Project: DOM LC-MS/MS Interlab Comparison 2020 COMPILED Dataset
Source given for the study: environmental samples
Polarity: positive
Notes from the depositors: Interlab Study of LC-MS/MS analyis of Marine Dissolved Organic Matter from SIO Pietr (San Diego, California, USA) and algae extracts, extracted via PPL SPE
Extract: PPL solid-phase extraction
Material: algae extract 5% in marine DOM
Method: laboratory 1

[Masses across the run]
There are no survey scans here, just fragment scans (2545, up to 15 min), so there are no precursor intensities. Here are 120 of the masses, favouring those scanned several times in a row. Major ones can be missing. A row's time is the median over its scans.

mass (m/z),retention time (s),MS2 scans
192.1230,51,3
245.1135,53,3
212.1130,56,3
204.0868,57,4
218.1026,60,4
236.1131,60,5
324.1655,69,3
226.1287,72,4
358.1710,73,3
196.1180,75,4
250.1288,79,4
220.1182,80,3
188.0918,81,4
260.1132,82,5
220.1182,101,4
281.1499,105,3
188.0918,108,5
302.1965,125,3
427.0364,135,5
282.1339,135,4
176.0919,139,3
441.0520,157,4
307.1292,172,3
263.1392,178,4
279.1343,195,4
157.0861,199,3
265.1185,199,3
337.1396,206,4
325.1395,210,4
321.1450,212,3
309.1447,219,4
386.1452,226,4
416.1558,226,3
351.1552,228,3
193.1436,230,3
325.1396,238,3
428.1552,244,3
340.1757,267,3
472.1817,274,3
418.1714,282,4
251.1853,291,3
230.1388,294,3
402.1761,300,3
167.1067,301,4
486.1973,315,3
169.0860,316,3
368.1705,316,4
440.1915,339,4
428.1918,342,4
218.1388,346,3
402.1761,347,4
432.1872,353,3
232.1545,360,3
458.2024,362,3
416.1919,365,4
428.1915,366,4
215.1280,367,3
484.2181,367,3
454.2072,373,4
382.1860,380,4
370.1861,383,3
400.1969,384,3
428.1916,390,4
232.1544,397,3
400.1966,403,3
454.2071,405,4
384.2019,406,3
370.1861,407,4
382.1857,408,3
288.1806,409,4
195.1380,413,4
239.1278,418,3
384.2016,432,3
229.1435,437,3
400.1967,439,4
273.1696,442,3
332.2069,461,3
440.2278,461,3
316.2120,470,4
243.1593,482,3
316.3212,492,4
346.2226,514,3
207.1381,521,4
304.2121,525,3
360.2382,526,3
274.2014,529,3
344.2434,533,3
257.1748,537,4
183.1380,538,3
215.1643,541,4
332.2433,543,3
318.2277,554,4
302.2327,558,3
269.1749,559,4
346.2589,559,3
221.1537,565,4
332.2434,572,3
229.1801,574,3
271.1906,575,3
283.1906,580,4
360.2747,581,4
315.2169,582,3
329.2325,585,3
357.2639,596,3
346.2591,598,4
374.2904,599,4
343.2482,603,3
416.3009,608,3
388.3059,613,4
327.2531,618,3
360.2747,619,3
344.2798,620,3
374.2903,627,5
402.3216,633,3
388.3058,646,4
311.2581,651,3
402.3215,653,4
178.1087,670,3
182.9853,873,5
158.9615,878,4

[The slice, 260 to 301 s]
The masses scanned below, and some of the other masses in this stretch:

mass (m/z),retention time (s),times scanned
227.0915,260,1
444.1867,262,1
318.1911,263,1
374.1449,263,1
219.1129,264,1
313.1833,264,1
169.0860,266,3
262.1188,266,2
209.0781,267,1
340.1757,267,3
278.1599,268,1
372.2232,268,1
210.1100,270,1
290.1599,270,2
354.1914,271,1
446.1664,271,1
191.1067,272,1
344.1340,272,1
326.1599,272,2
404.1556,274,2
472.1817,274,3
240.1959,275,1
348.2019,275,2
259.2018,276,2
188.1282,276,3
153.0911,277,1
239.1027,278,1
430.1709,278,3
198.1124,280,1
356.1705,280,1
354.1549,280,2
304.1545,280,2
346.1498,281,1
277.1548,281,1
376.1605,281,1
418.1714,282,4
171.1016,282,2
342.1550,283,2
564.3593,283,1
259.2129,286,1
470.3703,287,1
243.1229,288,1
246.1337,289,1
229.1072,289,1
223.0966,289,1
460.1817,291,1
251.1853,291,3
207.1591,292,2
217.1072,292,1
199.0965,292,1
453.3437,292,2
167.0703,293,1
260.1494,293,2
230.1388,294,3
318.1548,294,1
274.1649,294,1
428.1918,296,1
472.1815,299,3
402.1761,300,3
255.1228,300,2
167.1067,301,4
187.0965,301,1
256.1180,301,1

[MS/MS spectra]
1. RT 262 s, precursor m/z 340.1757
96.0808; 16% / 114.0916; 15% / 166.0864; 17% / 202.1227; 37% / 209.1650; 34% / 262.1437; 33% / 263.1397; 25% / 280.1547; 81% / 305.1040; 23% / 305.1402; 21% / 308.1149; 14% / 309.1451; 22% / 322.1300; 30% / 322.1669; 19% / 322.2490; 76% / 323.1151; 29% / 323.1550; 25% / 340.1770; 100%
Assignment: C17H26NO6+; most likely C17H25NO6 as [M+H]+. No structure assigned.

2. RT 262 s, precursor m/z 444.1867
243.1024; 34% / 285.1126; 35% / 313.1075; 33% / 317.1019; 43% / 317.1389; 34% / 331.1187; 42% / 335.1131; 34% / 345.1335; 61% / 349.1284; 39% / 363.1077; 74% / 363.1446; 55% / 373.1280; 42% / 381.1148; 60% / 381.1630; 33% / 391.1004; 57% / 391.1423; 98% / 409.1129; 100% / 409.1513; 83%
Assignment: Ion formula C20H30NO10+; adduct and structure open.
Assigned peaks:
m/z 243.1024 C15H15O3+
m/z 285.1126 C17H17O4+
m/z 313.1075 C18H17O5+
m/z 317.1019 C17H17O6+
m/z 317.1389 C18H21O5+
m/z 331.1187 C18H19O6+
m/z 335.1131 C17H19O7+
m/z 345.1335 C19H21O6+
m/z 349.1284 C18H21O7+
m/z 363.1077 C18H19O8+
m/z 363.1446 C19H23O7+
m/z 373.1280 C20H21O7+

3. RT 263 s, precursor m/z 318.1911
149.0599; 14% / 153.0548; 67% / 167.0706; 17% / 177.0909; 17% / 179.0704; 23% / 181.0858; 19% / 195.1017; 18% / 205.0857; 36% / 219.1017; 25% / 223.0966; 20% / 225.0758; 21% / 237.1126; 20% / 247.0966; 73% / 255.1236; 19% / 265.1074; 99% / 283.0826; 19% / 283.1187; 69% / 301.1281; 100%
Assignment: Probably not a sample metabolite as such: calcium adduct ion, CaC10H31N4O3Na+.

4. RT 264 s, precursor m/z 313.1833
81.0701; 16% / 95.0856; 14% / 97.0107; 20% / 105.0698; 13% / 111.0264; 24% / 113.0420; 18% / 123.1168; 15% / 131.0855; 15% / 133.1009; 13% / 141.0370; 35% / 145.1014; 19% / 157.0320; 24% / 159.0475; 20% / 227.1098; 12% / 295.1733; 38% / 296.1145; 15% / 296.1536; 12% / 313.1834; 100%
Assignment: Tentative composition C17H29O3S+. A better scan would help confirm this.
Assigned peaks:
m/z 81.0701 C6H9+
m/z 95.0856 C7H11+
m/z 97.0107 C5H5S+
m/z 105.0698 C8H9+
m/z 111.0264 C6H7S+
m/z 113.0420 C6H9S+
m/z 123.1168 C9H15+
m/z 131.0855 C10H11+
m/z 133.1009 C10H13+
m/z 141.0370 C7H9OS+
m/z 145.1014 C11H13+
m/z 157.0320 C7H9O2S+
m/z 159.0475 C7H11O2S+
m/z 227.1098 C12H19O2S+
m/z 295.1733 C17H27O2S+
m/z 313.1834 precursor

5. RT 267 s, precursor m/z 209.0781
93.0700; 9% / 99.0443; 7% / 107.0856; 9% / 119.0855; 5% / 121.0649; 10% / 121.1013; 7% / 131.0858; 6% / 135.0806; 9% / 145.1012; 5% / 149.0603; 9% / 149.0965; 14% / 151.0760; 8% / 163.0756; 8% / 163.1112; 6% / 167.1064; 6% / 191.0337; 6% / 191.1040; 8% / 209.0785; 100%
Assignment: Tentative composition C9H14NaO4+. Another ion of the same compound would help confirm this.
Assigned peaks:
m/z 93.0700 C7H9+
m/z 99.0443 C5H7O2+
m/z 107.0856 C8H11+
m/z 121.0649 C8H9O+
m/z 135.0806 C9H11O+
m/z 149.0603 C9H9O2+
m/z 151.0760 C9H11O2+
m/z 209.0785 precursor

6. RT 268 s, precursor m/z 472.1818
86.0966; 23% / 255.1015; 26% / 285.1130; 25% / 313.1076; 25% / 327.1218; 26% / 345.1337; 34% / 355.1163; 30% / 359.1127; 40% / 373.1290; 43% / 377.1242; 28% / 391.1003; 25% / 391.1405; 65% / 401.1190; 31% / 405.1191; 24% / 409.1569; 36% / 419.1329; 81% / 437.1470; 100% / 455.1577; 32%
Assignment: Ion formula C21H30NO11+; adduct and structure open.
Assigned peaks:
m/z 255.1015 C16H15O3+
m/z 313.1076 C18H17O5+
m/z 345.1337 C19H21O6+
m/z 359.1127 C19H19O7+
m/z 373.1290 C20H21O7+
m/z 377.1242 C19H21O8+
m/z 405.1191 C20H21O9+
m/z 419.1329 C21H23O9+

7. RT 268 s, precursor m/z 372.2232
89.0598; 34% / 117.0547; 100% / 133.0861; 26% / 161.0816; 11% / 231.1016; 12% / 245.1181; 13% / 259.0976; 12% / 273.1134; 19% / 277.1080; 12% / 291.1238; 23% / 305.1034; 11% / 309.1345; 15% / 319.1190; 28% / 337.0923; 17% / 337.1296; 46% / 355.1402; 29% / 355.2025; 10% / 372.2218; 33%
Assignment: Ion formula C15H34NO9+; adduct and structure open. A better scan would help confirm this. Some main peaks are unassigned, so the spectrum may be mixed.

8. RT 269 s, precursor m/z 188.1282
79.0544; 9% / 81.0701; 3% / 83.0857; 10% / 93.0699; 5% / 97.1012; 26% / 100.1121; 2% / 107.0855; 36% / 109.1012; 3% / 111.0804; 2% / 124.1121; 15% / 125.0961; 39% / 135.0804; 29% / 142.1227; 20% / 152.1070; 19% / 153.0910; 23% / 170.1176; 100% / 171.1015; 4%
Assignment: Tentatively 9-amino-9-oxononanoic acid, NC(=O)CCCCCCCC(=O)O (C9H17NO3, [M+H]+). Class: Fatty Acyls.
Assigned peaks:
m/z 79.0544 C6H7+
m/z 83.0857 C6H11+
m/z 93.0699 C7H9+
m/z 97.1012 C7H13+
m/z 107.0855 C8H11+
m/z 124.1121 C8H14N+
m/z 125.0961 C8H13O+
m/z 135.0804 C9H11O+
m/z 142.1227 C8H16NO+
m/z 152.1070 C9H14NO+
m/z 153.0910 C9H13O2+
m/z 170.1176 C9H16NO2+
m/z 171.1015 C9H15O3+
Ranked candidates for C9H17NO3 [M+H]+:
9-amino-9-oxononanoic acid, NC(=O)CCCCCCCC(=O)O, p=0.53
8-amino-7-oxononanoic acid, CC(N)C(=O)CCCCCC(=O)O, p=0.07
8-amino-2-methyl-8-oxooctanoic acid, CC(CCCCCC(N)=O)C(=O)O, p=0.05
not listed, p=0.35

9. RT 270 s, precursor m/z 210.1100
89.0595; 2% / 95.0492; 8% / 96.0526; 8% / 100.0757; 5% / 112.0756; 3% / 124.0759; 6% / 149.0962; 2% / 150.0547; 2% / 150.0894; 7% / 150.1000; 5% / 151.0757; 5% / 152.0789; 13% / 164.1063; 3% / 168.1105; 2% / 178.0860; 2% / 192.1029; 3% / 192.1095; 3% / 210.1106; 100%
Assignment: Ion formula C9H17NNaO3+; adduct and structure open. Another ion of the same compound would help confirm this.

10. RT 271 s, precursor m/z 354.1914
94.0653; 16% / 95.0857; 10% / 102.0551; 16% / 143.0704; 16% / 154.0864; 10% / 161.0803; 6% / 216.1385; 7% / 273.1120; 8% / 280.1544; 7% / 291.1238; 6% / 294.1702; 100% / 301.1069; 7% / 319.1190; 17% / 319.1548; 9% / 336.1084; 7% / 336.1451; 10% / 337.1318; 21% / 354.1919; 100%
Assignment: Tentative composition C18H28NO6+.
Assigned peaks:
m/z 94.0653 C6H8N+
m/z 95.0857 C7H11+
m/z 102.0551 C4H8NO2+
m/z 143.0704 C7H11O3+
m/z 154.0864 C8H12NO2+
m/z 161.0803 C7H13O4+
m/z 216.1385 C14H18NO+
m/z 273.1120 C16H17O4+
m/z 280.1544 C15H22NO4+
m/z 291.1238 C16H19O5+
m/z 294.1702 C16H24NO4+
m/z 319.1548 C18H23O5+
m/z 354.1919 precursor

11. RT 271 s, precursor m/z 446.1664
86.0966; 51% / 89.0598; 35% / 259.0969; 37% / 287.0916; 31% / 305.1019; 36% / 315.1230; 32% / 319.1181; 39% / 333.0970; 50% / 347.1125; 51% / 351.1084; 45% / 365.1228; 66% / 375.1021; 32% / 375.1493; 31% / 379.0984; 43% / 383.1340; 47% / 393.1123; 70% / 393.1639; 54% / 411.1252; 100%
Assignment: Ion formula C19H28NO11+; adduct and structure open. A better scan would help confirm this.
Assigned peaks:
m/z 89.0598 C4H9O2+
m/z 287.0916 C16H15O5+
m/z 305.1019 C16H17O6+
m/z 315.1230 C18H19O5+
m/z 319.1181 C17H19O6+
m/z 333.0970 C17H17O7+
m/z 347.1125 C18H19O7+
m/z 351.1084 C17H19O8+
m/z 365.1228 C18H21O8+
m/z 383.1340 C18H23O9+
m/z 393.1639 C16H27NO10+•

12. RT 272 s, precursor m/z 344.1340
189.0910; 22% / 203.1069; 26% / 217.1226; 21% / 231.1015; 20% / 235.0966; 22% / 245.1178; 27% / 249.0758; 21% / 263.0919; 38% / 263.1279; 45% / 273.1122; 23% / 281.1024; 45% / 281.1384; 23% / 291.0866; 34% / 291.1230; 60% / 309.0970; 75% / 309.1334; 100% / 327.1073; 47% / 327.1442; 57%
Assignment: Likely metal adduct ion.

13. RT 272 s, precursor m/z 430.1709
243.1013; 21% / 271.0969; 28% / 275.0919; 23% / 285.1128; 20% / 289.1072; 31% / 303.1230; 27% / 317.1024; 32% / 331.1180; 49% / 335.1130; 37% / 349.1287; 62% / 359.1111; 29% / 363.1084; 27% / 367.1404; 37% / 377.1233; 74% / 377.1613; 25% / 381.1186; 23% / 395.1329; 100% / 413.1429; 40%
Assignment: C19H28NO10+; most likely C19H24O10 as [M+NH4]+. No structure assigned.
Assigned peaks:
m/z 271.0969 C16H15O4+
m/z 285.1128 C17H17O4+
m/z 289.1072 C16H17O5+
m/z 303.1230 C17H19O5+
m/z 317.1024 C17H17O6+
m/z 331.1180 C18H19O6+
m/z 335.1130 C17H19O7+
m/z 349.1287 C18H21O7+
m/z 363.1084 C18H19O8+
m/z 377.1233 C19H21O8+
m/z 381.1186 C18H21O9+

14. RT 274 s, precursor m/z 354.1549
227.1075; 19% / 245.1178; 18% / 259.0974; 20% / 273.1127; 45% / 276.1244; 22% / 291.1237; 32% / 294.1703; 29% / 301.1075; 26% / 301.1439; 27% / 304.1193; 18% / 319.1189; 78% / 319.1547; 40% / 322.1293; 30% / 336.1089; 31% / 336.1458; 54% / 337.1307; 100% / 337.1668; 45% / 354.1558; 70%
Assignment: Ion formula C17H24NO7+; adduct and structure open.
Assigned peaks:
m/z 227.1075 C15H15O2+
m/z 245.1178 C15H17O3+
m/z 259.0974 C15H15O4+
m/z 273.1127 C16H17O4+
m/z 291.1237 C16H19O5+
m/z 301.1075 C17H17O5+
m/z 319.1189 C17H19O6+
m/z 322.1293 C16H20NO6+
m/z 354.1558 precursor

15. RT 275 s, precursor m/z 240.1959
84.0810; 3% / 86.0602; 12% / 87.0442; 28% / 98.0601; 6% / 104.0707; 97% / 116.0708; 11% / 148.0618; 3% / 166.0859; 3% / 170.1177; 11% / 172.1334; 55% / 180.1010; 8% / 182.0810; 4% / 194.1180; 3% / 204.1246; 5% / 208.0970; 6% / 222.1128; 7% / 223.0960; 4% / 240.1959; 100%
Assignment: C14H26NO2+; most likely C14H25NO2 as [M+H]+. No structure assigned.
Assigned peaks:
m/z 86.0602 C4H8NO+
m/z 87.0442 C4H7O2+
m/z 98.0601 C5H8NO+
m/z 104.0707 C4H10NO2+
m/z 116.0708 C5H10NO2+
m/z 170.1177 C9H16NO2+
m/z 172.1334 C9H18NO2+
m/z 240.1959 precursor
Ranked candidates for C14H25NO2 [M+H]+:
CC(C)=CCN(CC=C(C)C)CCCC(=O)O (in silico), p=0.11
not listed, p=0.89

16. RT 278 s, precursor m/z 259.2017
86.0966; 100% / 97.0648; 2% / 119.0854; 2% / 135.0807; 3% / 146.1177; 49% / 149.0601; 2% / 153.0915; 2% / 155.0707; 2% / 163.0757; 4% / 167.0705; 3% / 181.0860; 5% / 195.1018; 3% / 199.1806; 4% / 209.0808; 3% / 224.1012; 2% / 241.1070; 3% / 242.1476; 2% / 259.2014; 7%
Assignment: [M+H]+ of C13H26N2O3; probably Leu-leu-ome, COC(=O)C(CC(C)C)NC(=O)C(N)CC(C)C or a near isomer.
Assigned peaks:
m/z 86.0966 C5H12N+
m/z 146.1177 C7H16NO2+
m/z 259.2014 precursor
Ranked candidates for C13H26N2O3 [M+H]+:
Leu-leu-ome, COC(=O)C(CC(C)C)NC(=O)C(N)CC(C)C, p=0.50
not listed, p=0.50

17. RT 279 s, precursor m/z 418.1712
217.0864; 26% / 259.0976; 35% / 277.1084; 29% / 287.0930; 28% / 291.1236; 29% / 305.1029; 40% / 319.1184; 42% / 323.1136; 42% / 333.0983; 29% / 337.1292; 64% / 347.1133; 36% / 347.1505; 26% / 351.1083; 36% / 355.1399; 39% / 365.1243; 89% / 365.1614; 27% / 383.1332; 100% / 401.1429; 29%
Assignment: C18H28NO10+; most likely C18H24O10 as [M+NH4]+. No structure assigned.
Assigned peaks:
m/z 217.0864 C13H13O3+
m/z 259.0976 C15H15O4+
m/z 291.1236 C16H19O5+
m/z 305.1029 C16H17O6+
m/z 319.1184 C17H19O6+
m/z 323.1136 C16H19O7+
m/z 337.1292 C17H21O7+
m/z 347.1133 C18H19O7+
m/z 351.1083 C17H19O8+
m/z 355.1399 C17H23O8+
m/z 365.1243 C18H21O8+
m/z 383.1332 C18H23O9+

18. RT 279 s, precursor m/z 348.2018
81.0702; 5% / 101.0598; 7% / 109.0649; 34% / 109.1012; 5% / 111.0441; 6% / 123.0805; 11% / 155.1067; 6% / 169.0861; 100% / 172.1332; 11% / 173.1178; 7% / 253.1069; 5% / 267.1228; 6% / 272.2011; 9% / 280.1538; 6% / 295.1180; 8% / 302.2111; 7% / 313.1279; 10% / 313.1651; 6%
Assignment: C16H30NO7+; most likely C16H26O7 as [M+NH4]+. No structure assigned.
Assigned peaks:
m/z 81.0702 C6H9+
m/z 101.0598 C5H9O2+
m/z 109.0649 C7H9O+
m/z 109.1012 C8H13+
m/z 111.0441 C6H7O2+
m/z 123.0805 C8H11O+
m/z 155.1067 C9H15O2+
m/z 169.0861 C9H13O3+
m/z 172.1332 C9H18NO2+
m/z 173.1178 C9H17O3+
m/z 253.1069 C13H17O5+
m/z 267.1228 C14H19O5+
m/z 280.1538 C15H22NO4+
m/z 313.1651 C16H25O6+

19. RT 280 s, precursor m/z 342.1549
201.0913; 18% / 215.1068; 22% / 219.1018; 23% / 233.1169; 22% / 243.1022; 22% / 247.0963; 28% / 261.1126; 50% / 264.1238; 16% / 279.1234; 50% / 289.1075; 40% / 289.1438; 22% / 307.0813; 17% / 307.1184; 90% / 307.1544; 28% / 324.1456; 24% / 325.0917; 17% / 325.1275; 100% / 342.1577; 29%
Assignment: C16H24NO7+; most likely C16H20O7 as [M+NH4]+. No structure assigned.
Assigned peaks:
m/z 201.0913 C13H13O2+
m/z 215.1068 C14H15O2+
m/z 219.1018 C13H15O3+
m/z 233.1169 C14H17O3+
m/z 243.1022 C15H15O3+
m/z 247.0963 C14H15O4+
m/z 261.1126 C15H17O4+
m/z 264.1238 C14H18NO4+
m/z 279.1234 C15H19O5+
m/z 289.1075 C16H17O5+
m/z 307.1184 C16H19O6+
m/z 342.1577 precursor

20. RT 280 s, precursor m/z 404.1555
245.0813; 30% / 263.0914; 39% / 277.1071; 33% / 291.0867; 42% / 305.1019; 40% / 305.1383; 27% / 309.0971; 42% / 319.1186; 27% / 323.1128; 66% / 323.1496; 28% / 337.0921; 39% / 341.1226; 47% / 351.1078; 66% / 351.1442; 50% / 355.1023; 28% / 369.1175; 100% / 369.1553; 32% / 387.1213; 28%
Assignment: C17H26NO10+; most likely C17H22O10 as [M+NH4]+. No structure assigned.
Assigned peaks:
m/z 245.0813 C14H13O4+
m/z 263.0914 C14H15O5+
m/z 277.1071 C15H17O5+
m/z 291.0867 C15H15O6+
m/z 305.1019 C16H17O6+
m/z 309.0971 C15H17O7+
m/z 323.1128 C16H19O7+
m/z 337.0921 C16H17O8+
m/z 341.1226 C16H21O8+
m/z 351.1078 C17H19O8+
m/z 355.1023 C16H19O9+
m/z 369.1175 C17H21O9+

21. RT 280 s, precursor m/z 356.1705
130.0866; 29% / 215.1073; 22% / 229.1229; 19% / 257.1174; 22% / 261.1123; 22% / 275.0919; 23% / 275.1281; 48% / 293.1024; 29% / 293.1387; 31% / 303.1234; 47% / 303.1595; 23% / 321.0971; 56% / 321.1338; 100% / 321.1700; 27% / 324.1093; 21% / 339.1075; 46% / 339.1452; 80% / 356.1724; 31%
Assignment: Probably not a sample metabolite as such: calcium adduct ion, CaC13H32O8+.

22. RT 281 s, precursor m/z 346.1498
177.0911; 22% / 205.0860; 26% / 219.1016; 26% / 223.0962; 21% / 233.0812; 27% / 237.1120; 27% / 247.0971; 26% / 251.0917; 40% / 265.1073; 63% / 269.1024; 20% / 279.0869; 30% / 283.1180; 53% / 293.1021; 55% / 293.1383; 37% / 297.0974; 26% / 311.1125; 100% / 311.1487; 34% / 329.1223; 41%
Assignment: C15H24NO8+; most likely C15H20O8 as [M+NH4]+. No structure assigned.
Assigned peaks:
m/z 177.0911 C11H13O2+
m/z 205.0860 C12H13O3+
m/z 219.1016 C13H15O3+
m/z 223.0962 C12H15O4+
m/z 233.0812 C13H13O4+
m/z 237.1120 C13H17O4+
m/z 247.0971 C14H15O4+
m/z 251.0917 C13H15O5+
m/z 265.1073 C14H17O5+
m/z 269.1024 C13H17O6+
m/z 279.0869 C14H15O6+
m/z 283.1180 C14H19O6+
m/z 293.1021 C15H17O6+
m/z 297.0974 C14H17O7+
m/z 311.1125 C15H19O7+

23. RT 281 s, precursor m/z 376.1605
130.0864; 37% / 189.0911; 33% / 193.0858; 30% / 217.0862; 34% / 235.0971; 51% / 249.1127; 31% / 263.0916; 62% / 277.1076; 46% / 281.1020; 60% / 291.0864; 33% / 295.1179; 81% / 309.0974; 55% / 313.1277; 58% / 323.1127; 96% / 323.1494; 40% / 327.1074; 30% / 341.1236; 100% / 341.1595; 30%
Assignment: Ion formula C16H26NO9+; adduct and structure open.
Assigned peaks:
m/z 189.0911 C12H13O2+
m/z 193.0858 C11H13O3+
m/z 217.0862 C13H13O3+
m/z 235.0971 C13H15O4+
m/z 249.1127 C14H17O4+
m/z 263.0916 C14H15O5+
m/z 277.1076 C15H17O5+
m/z 281.1020 C14H17O6+
m/z 291.0864 C15H15O6+
m/z 295.1179 C15H19O6+
m/z 309.0974 C15H17O7+
m/z 313.1277 C15H21O7+
m/z 323.1127 C16H19O7+
m/z 327.1074 C15H19O8+
m/z 341.1236 C16H21O8+

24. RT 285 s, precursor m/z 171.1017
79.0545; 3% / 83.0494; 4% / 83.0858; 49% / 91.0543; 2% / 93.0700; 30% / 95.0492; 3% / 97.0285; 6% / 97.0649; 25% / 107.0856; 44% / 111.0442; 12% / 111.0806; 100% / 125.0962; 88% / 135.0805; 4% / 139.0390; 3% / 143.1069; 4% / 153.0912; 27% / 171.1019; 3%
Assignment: Level 3: related to the [M+H]+ ion of 3-phenyllactic acid, O=C(O)C(O)Cc1ccccc1, with +H4 (+4.0313 Da). So [M+H]+ of C9H14O3. Probably four more hydrogens; the site is not known. The scaffold is a hypothesis.
Assigned peaks:
m/z 79.0545 C6H7+
m/z 83.0858 C6H11+
m/z 91.0543 C7H7+
m/z 93.0700 C7H9+
m/z 107.0856 C8H11+
m/z 111.0806 C7H11O+
m/z 125.0962 C8H13O+
m/z 135.0805 C9H11O+
m/z 153.0912 C9H13O2+
m/z 171.1019 precursor

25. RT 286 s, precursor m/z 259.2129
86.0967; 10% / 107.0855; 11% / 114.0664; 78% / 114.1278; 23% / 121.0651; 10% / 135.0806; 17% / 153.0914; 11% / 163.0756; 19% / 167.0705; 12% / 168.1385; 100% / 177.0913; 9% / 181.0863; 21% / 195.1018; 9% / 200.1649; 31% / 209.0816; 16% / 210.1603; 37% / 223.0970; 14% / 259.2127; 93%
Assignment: C12H27N4O2+; most likely C12H26N4O2 as [M+H]+. No structure assigned.
Assigned peaks:
m/z 86.0967 C5H12N+
m/z 107.0855 C8H11+
m/z 114.0664 C4H8N3O+
m/z 114.1278 C7H16N+
m/z 121.0651 C8H9O+
m/z 135.0806 C9H11O+
m/z 168.1385 C10H18NO+
m/z 200.1649 C11H22NO2+
m/z 210.1603 C11H20N3O+
m/z 259.2127 precursor

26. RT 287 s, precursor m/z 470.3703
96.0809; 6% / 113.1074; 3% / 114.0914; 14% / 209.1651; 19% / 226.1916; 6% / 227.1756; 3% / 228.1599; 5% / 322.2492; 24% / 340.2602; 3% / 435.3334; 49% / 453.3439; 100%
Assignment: Tentatively O=C1CCCCCNC(=O)CCCCCNC(=O)CCCCCNC(=O)CCCCCN1 (C24H44N4O4, [M+NH4]+). Class: Lactams.
Assigned peaks:
m/z 96.0809 C6H10N+
m/z 114.0914 C6H12NO+
m/z 209.1651 C12H21N2O+
m/z 226.1916 C12H24N3O+
m/z 228.1599 C12H22NO3+
m/z 322.2492 C18H32N3O2+
m/z 435.3334 C24H43N4O3+
m/z 453.3439 C24H45N4O4+
Ranked candidates for C24H44N4O4 [M+NH4]+:
O=C1CCCCCNC(=O)CCCCCNC(=O)CCCCCNC(=O)CCCCCN1, p=0.63
not listed, p=0.37

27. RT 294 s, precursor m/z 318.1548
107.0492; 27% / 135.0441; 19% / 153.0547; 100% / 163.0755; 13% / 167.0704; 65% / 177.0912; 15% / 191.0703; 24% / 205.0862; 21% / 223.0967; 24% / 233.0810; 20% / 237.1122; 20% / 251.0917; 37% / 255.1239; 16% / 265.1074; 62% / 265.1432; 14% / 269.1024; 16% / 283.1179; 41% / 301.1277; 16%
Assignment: C14H24NO7+; most likely C14H20O7 as [M+NH4]+. No structure assigned.
Assigned peaks:
m/z 107.0492 C7H7O+
m/z 135.0441 C8H7O2+
m/z 153.0547 C8H9O3+
m/z 163.0755 C10H11O2+
m/z 167.0704 C9H11O3+
m/z 177.0912 C11H13O2+
m/z 191.0703 C11H11O3+
m/z 205.0862 C12H13O3+
m/z 223.0967 C12H15O4+
m/z 233.0810 C13H13O4+
m/z 237.1122 C13H17O4+
m/z 251.0917 C13H15O5+
m/z 255.1239 C13H19O5+
m/z 265.1074 C14H17O5+
m/z 269.1024 C13H17O6+
m/z 283.1179 C14H19O6+
m/z 301.1277 C14H21O7+

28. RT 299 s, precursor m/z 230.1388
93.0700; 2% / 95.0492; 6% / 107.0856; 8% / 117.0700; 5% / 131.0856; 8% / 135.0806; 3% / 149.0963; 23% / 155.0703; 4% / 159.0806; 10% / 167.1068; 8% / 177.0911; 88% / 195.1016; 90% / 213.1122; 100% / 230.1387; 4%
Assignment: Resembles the [M+NH4]+ spectrum of Isolactarorufin (CC1(C)CC2C(C1)C(C)(O)C13CC1(COC3=O)C2O, m/z 284.1856); the precursor differs by -C4H6. Ion C11H20NO4+, neutral C11H16O4. The scaffold is a hypothesis.
Assigned peaks:
m/z 93.0700 C7H9+
m/z 95.0492 C6H7O+
m/z 107.0856 C8H11+
m/z 117.0700 C9H9+
m/z 131.0856 C10H11+
m/z 135.0806 C9H11O+
m/z 149.0963 C10H13O+
m/z 159.0806 C11H11O+
m/z 167.1068 C10H15O2+
m/z 177.0911 C11H13O2+
m/z 195.1016 C11H15O3+
m/z 213.1122 C11H17O4+
m/z 230.1387 precursor

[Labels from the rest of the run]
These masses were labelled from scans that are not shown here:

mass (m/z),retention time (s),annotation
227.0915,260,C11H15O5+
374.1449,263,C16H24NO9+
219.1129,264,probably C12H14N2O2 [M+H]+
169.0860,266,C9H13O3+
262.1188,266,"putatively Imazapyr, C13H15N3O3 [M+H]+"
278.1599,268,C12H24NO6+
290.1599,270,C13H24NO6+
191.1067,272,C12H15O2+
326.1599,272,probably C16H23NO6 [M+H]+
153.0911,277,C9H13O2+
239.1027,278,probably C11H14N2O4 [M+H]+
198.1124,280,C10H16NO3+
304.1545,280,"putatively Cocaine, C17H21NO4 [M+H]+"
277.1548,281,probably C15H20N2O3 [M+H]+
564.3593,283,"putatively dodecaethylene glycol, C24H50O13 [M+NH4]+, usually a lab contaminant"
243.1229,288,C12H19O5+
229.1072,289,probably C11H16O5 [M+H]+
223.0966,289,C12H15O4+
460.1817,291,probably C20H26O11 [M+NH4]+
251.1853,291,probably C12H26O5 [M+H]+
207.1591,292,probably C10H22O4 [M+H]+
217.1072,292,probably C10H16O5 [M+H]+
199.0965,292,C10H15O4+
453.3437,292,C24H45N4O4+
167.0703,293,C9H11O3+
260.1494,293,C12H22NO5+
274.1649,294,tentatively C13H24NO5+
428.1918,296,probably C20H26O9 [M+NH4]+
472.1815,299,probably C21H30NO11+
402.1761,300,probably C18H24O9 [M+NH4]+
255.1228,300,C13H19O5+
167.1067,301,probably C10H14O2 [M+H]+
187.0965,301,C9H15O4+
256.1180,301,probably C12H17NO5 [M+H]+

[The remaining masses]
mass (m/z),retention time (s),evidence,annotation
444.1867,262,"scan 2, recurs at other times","C20H30NO10+ (perhaps background, or a peak's tail)"
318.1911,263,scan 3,probably a calcium adduct ion
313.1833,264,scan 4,tentatively C17H29O3S+
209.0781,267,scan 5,tentatively C9H14NaO4+
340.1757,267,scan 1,probably C17H25NO6 [M+H]+
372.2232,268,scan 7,probably C15H34NO9+ (the spectrum may be mixed)
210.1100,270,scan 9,probably C9H17NNaO3+
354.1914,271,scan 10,tentatively C18H28NO6+
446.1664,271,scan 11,probably C19H28NO11+
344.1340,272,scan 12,probably a metal adduct ion
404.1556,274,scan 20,probably C17H22O10 [M+NH4]+
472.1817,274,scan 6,C21H30NO11+
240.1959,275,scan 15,probably C14H25NO2 [M+H]+
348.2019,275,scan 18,probably C16H26O7 [M+NH4]+
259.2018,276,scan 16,"likely Leu-leu-ome or an isomer, C13H26N2O3 [M+H]+"
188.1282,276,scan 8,"tentatively 9-amino-9-oxononanoic acid, C9H17NO3 [M+H]+"
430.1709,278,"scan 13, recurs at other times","probably C19H24O10 [M+NH4]+ (perhaps background, or a peak's tail)"
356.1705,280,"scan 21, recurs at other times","probably a calcium adduct ion (perhaps background, or a peak's tail)"
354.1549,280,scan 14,C17H24NO7+
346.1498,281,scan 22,probably C15H20O8 [M+NH4]+
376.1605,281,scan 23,C16H26NO9+
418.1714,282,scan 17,probably C18H24O10 [M+NH4]+
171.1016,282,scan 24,probably C9H14O3 [M+H]+
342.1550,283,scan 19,probably C16H20O7 [M+NH4]+
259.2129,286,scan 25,probably C12H26N4O2 [M+H]+
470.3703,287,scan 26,"tentatively O=C1CCCCCNC(=O)CCCCCNC(=O)CCCCCNC(=O)CCCCCN1, C24H44N4O4 [M+NH4]+, usually a lab contaminant"
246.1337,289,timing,probably [M+NH4]+ of the molecule that gives 229.1072 (C11H16O5)
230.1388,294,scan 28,probably C11H16O4 [M+NH4]+
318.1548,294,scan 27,probably C14H20O7 [M+NH4]+

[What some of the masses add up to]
- At 289 s, 2 masses probably come from one molecule, C11H16O5: 229.1072 [M+H]+ and 246.1337 [M+NH4]+.